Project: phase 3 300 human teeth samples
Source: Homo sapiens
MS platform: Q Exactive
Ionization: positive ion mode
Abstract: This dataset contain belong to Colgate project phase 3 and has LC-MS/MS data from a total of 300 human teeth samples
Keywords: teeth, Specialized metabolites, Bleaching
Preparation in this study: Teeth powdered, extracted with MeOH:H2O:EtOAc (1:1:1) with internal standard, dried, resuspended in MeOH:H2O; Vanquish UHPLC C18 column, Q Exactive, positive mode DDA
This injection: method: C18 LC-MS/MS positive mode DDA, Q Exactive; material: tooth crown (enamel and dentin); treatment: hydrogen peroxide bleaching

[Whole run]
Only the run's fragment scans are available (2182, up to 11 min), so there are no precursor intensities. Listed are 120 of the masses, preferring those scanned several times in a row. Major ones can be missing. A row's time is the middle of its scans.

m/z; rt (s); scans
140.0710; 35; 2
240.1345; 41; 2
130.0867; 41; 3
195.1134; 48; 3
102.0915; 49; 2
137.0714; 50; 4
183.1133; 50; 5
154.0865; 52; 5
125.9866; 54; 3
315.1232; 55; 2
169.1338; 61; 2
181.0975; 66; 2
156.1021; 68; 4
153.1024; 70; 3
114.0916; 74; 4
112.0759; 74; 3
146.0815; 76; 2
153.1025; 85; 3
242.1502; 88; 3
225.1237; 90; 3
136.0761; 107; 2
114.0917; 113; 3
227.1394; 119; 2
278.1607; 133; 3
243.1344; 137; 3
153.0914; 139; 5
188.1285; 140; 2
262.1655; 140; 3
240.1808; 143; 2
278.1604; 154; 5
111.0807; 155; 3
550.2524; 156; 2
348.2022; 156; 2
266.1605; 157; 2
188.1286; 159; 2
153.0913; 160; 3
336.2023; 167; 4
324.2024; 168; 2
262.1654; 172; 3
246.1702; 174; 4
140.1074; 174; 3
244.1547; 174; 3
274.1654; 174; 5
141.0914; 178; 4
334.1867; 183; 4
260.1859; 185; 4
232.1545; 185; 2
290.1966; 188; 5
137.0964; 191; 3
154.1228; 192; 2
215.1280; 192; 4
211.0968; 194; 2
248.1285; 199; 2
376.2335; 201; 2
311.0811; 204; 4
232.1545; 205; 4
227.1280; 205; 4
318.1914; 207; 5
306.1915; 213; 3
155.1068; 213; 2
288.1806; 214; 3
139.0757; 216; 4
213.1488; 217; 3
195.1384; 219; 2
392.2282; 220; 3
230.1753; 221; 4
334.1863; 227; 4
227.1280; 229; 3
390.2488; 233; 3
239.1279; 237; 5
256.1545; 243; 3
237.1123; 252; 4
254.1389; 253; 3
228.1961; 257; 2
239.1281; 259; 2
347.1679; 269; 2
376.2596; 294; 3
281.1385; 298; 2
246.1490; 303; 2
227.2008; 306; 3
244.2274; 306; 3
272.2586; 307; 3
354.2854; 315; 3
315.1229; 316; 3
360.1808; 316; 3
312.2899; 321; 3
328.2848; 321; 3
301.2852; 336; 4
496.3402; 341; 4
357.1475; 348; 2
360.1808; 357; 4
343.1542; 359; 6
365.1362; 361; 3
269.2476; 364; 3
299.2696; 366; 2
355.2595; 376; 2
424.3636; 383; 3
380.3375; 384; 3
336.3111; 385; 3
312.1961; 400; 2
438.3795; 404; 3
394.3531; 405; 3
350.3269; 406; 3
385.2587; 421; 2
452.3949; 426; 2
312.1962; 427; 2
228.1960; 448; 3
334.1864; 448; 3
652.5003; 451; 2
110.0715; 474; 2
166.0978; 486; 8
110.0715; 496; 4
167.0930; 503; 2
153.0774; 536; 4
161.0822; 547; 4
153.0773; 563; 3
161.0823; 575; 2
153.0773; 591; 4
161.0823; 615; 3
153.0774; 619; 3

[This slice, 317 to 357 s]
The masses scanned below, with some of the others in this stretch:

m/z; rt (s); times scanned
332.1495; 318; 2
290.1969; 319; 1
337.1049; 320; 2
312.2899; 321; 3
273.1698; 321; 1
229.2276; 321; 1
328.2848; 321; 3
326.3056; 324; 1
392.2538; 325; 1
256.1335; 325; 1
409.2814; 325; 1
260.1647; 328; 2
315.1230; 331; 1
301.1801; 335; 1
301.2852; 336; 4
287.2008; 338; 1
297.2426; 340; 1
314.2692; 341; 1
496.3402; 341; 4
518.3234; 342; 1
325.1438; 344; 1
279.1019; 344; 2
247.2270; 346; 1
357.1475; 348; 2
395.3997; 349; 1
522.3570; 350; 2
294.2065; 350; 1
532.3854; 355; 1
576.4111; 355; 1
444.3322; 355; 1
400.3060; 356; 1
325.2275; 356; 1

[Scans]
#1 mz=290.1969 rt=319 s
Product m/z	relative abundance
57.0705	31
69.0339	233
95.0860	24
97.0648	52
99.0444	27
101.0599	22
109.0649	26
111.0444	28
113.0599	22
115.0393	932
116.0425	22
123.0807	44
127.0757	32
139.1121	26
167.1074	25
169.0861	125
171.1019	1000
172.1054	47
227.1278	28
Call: Likely formula C14H24O5 ([M+NH4]+, ion C14H28NO5+).
Annotated peaks: 69.0339 = C4H5O+ | 97.0648 = C6H9O+ | 115.0393 = C5H7O3+ | 123.0807 = C8H11O+ | 171.1019 = C9H15O3+

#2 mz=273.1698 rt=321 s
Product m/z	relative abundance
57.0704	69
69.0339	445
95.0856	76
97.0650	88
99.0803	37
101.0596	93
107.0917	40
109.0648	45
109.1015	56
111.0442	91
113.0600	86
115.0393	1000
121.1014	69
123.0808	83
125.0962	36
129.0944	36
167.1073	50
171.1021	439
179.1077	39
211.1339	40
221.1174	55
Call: Elutes with scan 1, and together they fit one molecule, C14H24O5, as [M+NH4]+ there and [M+H]+ here. Tentatively dibutyl oxolane-2,5-dicarboxylate, CCCCOC(=O)C1CCC(C(=O)OCCCC)O1 (C14H24O5, [M+H]+).
Annotated peaks: 57.0704 = C4H9+ | 69.0339 = C4H5O+ | 95.0856 = C7H11+ | 97.0650 = C6H9O+ | 101.0596 = C5H9O2+ | 109.0648 = C7H9O+ | 109.1015 = C8H13+ | 111.0442 = C6H7O2+ | 113.0600 = C6H9O2+ | 115.0393 = C5H7O3+ | 121.1014 = C9H13+ | 123.0808 = C8H11O+ | 167.1073 = C10H15O2+ | 171.1021 = C9H15O3+ | 211.1339 = C12H19O3+ | 221.1174 = C13H17O3+
Possible structures for C14H24O5 [M+H]+ (probability): dibutyl oxolane-2,5-dicarboxylate, CCCCOC(=O)C1CCC(C(=O)OCCCC)O1 (52%) | bis(2-methylpropyl) oxolane-2,5-dicarboxylate, CC(C)COC(=O)C1CCC(C(=O)OCC(C)C)O1 (6%) | something else (42%)

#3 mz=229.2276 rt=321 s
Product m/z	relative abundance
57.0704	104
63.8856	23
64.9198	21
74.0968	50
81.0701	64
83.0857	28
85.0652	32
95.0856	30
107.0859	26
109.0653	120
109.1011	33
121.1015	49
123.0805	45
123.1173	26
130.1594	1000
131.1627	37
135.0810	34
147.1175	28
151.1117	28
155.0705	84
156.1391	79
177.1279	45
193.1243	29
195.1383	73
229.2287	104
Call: Likely formula C13H28N2O ([M+H]+, ion C13H29N2O+).
Annotated peaks: 57.0704 = C4H9+ | 74.0968 = C4H12N+ | 81.0701 = C6H9+ | 109.0653 = C7H9O+ | 121.1015 = C9H13+ | 123.0805 = C8H11O+ | 130.1594 = C8H20N+ | 156.1391 = C9H18NO+ | 229.2287 = C13H29N2O+ precursor
Possible structures for C13H28N2O [M+H]+ (probability): 1,1,3-tributylurea, CCCCNC(=O)N(CCCC)CCCC (28%) | something else (72%)

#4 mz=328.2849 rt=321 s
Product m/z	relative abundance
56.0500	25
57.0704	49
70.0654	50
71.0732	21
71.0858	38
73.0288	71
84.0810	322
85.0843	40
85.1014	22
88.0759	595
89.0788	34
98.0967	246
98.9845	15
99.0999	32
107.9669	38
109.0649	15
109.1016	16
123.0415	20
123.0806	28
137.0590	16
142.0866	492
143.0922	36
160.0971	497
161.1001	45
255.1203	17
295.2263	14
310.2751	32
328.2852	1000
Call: The ion is C19H38NO3+.
Annotated peaks: 56.0500 = C3H6N+ | 57.0704 = C4H9+ | 70.0654 = C4H8N+ | 71.0858 = C5H11+ | 73.0288 = C3H5O2+ | 84.0810 = C5H10N+ | 88.0759 = C4H10NO+ | 98.0967 = C6H12N+ | 123.0806 = C8H11O+ | 142.0866 = C7H12NO2+ | 160.0971 = C7H14NO3+ | 310.2751 = C19H36NO2+ | 328.2852 = C19H38NO3+ precursor

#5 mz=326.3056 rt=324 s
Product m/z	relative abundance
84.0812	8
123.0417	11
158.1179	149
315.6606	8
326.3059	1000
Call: The ion is C20H40NO2+.
Annotated peaks: 84.0812 = C5H10N+ | 158.1179 = C8H16NO2+ | 326.3059 = C20H40NO2+ precursor

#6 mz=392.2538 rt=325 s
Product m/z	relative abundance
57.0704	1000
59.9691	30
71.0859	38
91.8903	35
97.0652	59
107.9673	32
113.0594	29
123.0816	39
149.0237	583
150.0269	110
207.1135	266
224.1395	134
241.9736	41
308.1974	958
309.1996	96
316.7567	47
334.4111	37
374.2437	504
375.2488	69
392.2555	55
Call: Likely formula C21H33N3O4 ([M+H]+, ion C21H34N3O4+).
Annotated peaks: 57.0704 = C4H9+ | 97.0652 = C6H9O+ | 149.0237 = C8H5O3+ | 207.1135 = C11H15N2O2+ | 224.1395 = C11H18N3O2+ | 308.1974 = C16H26N3O3+ | 374.2437 = C21H32N3O3+ | 392.2555 = C21H34N3O4+ precursor
Possible structures for C21H33N3O4 [M+H]+ (probability): CC(C)(C)C(=O)Nc1cc(NC(=O)C(C)(C)C)c(O)c(NC(=O)C(C)(C)C)c1 (in silico) (19%) | something else (81%)

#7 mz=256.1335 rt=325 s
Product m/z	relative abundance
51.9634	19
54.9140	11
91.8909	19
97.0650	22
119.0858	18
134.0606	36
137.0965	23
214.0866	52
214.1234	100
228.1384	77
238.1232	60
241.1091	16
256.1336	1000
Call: The ion is C16H18NO2+.
Annotated peaks: 97.0650 = C6H9O+ | 119.0858 = C9H11+ | 134.0606 = C8H8NO+ | 137.0965 = C9H13O+ | 214.0866 = C13H12NO2+ | 214.1234 = C14H16NO+ | 228.1384 = C15H18NO+ | 238.1232 = C16H16NO+ | 256.1336 = C16H18NO2+ precursor

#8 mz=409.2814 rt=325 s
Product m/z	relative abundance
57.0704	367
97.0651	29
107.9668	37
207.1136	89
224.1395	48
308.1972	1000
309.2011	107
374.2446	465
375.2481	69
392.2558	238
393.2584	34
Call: Elutes with scan 6, and together they fit one molecule, C21H33N3O4, as [M+H]+ there and [M+NH4]+ here. So this ion is probably C21H37N4O4+.
Annotated peaks: 57.0704 = C4H9+ | 207.1136 = C11H15N2O2+ | 224.1395 = C11H18N3O2+ | 308.1972 = C16H26N3O3+ | 374.2446 = C21H32N3O3+ | 392.2558 = C21H34N3O4+

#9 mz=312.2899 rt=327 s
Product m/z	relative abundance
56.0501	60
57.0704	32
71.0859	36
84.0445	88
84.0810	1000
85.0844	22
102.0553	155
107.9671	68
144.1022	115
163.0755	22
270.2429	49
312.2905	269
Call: Likely formula C19H37NO2 ([M+H]+, ion C19H38NO2+).
Annotated peaks: 56.0501 = C3H6N+ | 84.0445 = C4H6NO+ | 84.0810 = C5H10N+ | 102.0553 = C4H8NO2+ | 144.1022 = C7H14NO2+ | 270.2429 = C16H32NO2+ | 312.2905 = C19H38NO2+ precursor
Possible structures for C19H37NO2 [M+H]+ (probability): CCCCCCCCCCCCOC(=O)CCN1CCCC1 (in silico) (13%) | something else (87%)

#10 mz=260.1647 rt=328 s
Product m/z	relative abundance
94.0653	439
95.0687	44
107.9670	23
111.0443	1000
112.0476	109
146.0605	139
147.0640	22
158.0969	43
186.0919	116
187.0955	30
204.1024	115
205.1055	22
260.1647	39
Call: Likely formula C16H21NO2 ([M+H]+, ion C16H22NO2+). Likely class: Benzene and substituted derivatives.
Annotated peaks: 94.0653 = C6H8N+ | 111.0443 = C6H7O2+ | 146.0605 = C9H8NO+ | 158.0969 = C11H12N+ | 186.0919 = C12H12NO+ | 204.1024 = C12H14NO2+ | 260.1647 = C16H22NO2+ precursor

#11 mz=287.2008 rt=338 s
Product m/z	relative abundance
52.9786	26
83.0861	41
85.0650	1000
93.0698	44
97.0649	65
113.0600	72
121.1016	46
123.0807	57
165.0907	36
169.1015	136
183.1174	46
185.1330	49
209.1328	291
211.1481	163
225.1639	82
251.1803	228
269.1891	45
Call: The ion is C19H27O2+.
Annotated peaks: 83.0861 = C6H11+ | 85.0650 = C5H9O+ | 93.0698 = C7H9+ | 97.0649 = C6H9O+ | 113.0600 = C6H9O2+ | 121.1016 = C9H13+ | 123.0807 = C8H11O+ | 169.1015 = C13H13+ | 183.1174 = C14H15+ | 185.1330 = C14H17+ | 209.1328 = C16H17+ | 211.1481 = C16H19+ | 225.1639 = C17H21+ | 251.1803 = C19H23+

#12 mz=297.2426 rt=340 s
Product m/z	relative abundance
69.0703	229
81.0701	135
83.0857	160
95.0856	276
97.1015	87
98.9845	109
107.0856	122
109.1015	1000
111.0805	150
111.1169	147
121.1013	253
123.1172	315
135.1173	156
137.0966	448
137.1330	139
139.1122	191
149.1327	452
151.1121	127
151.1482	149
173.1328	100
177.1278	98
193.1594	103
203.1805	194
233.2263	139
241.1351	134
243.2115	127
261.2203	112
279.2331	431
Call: The ion is C18H33O3+.
Annotated peaks: 69.0703 = C5H9+ | 81.0701 = C6H9+ | 83.0857 = C6H11+ | 95.0856 = C7H11+ | 97.1015 = C7H13+ | 107.0856 = C8H11+ | 109.1015 = C8H13+ | 111.0805 = C7H11O+ | 111.1169 = C8H15+ | 121.1013 = C9H13+ | 123.1172 = C9H15+ | 135.1173 = C10H15+ | 137.0966 = C9H13O+ | 137.1330 = C10H17+ | 139.1122 = C9H15O+ | 149.1327 = C11H17+ | 151.1121 = C10H15O+ | 151.1482 = C11H19+ | 193.1594 = C13H21O+ | 203.1805 = C15H23+ | 233.2263 = C17H29+ | 243.2115 = C18H27+ | 279.2331 = C18H31O2+

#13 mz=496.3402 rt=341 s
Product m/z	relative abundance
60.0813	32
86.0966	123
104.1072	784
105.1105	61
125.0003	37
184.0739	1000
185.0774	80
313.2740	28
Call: Level 3: LPC 16:0 | C24H50NO7P | [M+H]+.
Annotated peaks: 86.0966 = C5H12N+ | 104.1072 = C5H14NO+ | 184.0739 = C5H15NO4P+

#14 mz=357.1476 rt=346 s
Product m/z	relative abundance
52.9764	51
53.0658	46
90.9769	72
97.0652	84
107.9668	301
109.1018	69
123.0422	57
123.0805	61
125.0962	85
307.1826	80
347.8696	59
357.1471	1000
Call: Small ions: 125.0962 C8H13O+, 123.0805 C8H11O+, 109.1018 C8H13+, 97.0652 C6H9O+.

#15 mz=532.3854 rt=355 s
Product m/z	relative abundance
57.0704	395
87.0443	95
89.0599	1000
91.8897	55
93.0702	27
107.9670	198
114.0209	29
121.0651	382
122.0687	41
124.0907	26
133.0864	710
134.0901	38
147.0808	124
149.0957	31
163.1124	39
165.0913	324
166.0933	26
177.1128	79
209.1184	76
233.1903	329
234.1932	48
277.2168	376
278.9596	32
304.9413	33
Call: [M+NH4]+ of C28H50O8, probably CC(C)(C)CC(C)(C)c1ccc(OCCOCCOCCOCCOCCOCCOCCO)cc1. Likely class: Benzene and substituted derivatives.
Annotated peaks: 57.0704 = C4H9+ from *C(C)(C)C | 87.0443 = C4H7O2+ | 121.0651 = C8H9O+ | 147.0808 = C10H11O+ | 165.0913 = C10H13O2+ | 209.1184 = C12H17O3+ | 233.1903 = C16H25O+ from *CCOc1ccc(C(C)(C)CC(C)(C)C)cc1 | 277.2168 = C18H29O2+ from *CCOCCOc1ccc(C(C)(C)CC(C)(C)C)cc1
Possible structures for C28H50O8 [M+NH4]+ (probability): CC(C)(C)CC(C)(C)c1ccc(OCCOCCOCCOCCOCCOCCOCCO)cc1 (78%) | something else (22%)

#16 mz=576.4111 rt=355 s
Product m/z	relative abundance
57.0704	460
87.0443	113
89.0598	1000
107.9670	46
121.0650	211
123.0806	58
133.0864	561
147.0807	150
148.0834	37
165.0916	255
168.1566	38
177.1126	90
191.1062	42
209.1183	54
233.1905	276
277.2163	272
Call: Tentatively Anapoe-X-114, CC(C)(C)CC(C)(C)c1ccc(OCCOCCOCCOCCOCCOCCOCCOCCO)cc1 (C30H54O9, [M+NH4]+).
Annotated peaks: 57.0704 = C4H9+ | 87.0443 = C4H7O2+ | 89.0598 = C4H9O2+ | 121.0650 = C8H9O+ | 123.0806 = C8H11O+ | 133.0864 = C6H13O3+ | 147.0807 = C10H11O+ | 165.0916 = C10H13O2+ | 177.1126 = C8H17O4+ | 191.1062 = C12H15O2+ | 209.1183 = C12H17O3+ | 233.1905 = C16H25O+ | 277.2163 = C18H29O2+
Possible structures for C30H54O9 [M+NH4]+ (probability): Anapoe-X-114, CC(C)(C)CC(C)(C)c1ccc(OCCOCCOCCOCCOCCOCCOCCOCCO)cc1 (52%) | CCCCCCCCc1ccc(OCCOCCOCCOCCOCCOCCOCCOCCO)cc1 (11%) | something else (37%)

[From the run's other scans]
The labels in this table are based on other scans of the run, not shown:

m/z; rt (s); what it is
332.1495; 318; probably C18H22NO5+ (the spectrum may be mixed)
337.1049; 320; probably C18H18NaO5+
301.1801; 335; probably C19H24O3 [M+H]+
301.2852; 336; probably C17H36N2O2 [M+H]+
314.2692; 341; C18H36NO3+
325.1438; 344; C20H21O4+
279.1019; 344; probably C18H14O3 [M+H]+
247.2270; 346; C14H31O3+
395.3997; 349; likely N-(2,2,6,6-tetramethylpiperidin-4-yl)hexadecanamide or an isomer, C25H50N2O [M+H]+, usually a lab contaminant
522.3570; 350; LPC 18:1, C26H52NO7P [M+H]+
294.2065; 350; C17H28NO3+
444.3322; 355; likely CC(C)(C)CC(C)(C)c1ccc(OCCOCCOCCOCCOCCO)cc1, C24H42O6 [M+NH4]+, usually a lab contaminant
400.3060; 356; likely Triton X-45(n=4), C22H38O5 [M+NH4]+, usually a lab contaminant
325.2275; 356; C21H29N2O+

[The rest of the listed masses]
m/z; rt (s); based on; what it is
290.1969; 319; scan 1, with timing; probably [M+NH4]+ of the molecule that gives 273.1698 (tentatively dibutyl oxolane-2,5-dicarboxylate)
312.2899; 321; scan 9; probably C19H37NO2 [M+H]+
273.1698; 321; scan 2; tentatively dibutyl oxolane-2,5-dicarboxylate, C14H24O5 [M+H]+
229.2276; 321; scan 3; probably C13H28N2O [M+H]+
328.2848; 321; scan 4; C19H38NO3+
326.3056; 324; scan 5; C20H40NO2+
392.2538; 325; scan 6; probably C21H33N3O4 [M+H]+
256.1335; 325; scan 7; C16H18NO2+
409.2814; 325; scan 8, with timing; probably [M+NH4]+ of the molecule that gives 392.2538 (C21H33N3O4)
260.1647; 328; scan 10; probably C16H21NO2 [M+H]+
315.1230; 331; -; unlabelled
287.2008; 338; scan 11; C19H27O2+
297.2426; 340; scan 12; C18H33O3+
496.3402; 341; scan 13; LPC 16:0, C24H50NO7P [M+H]+
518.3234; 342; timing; probably [M+Na]+ of the molecule that gives 496.3402 (LPC 16:0)
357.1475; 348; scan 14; unlabelled
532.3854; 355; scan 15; likely CC(C)(C)CC(C)(C)c1ccc(OCCOCCOCCOCCOCCOCCOCCO)cc1, C28H50O8 [M+NH4]+, usually a lab contaminant
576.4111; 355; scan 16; tentatively Anapoe-X-114, C30H54O9 [M+NH4]+, usually a lab contaminant

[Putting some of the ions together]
- At 321 s, 2 masses probably come from one molecule, tentatively dibutyl oxolane-2,5-dicarboxylate (C14H24O5): 273.1698 [M+H]+ and 290.1969 [M+NH4]+.
- At 325 s, 2 masses probably come from one molecule, C21H33N3O4: 392.2538 [M+H]+ and 409.2814 [M+NH4]+.
- At 341 s, 2 masses probably come from one molecule, LPC 16:0 (C24H50NO7P): 496.3402 [M+H]+ and 518.3234 [M+Na]+.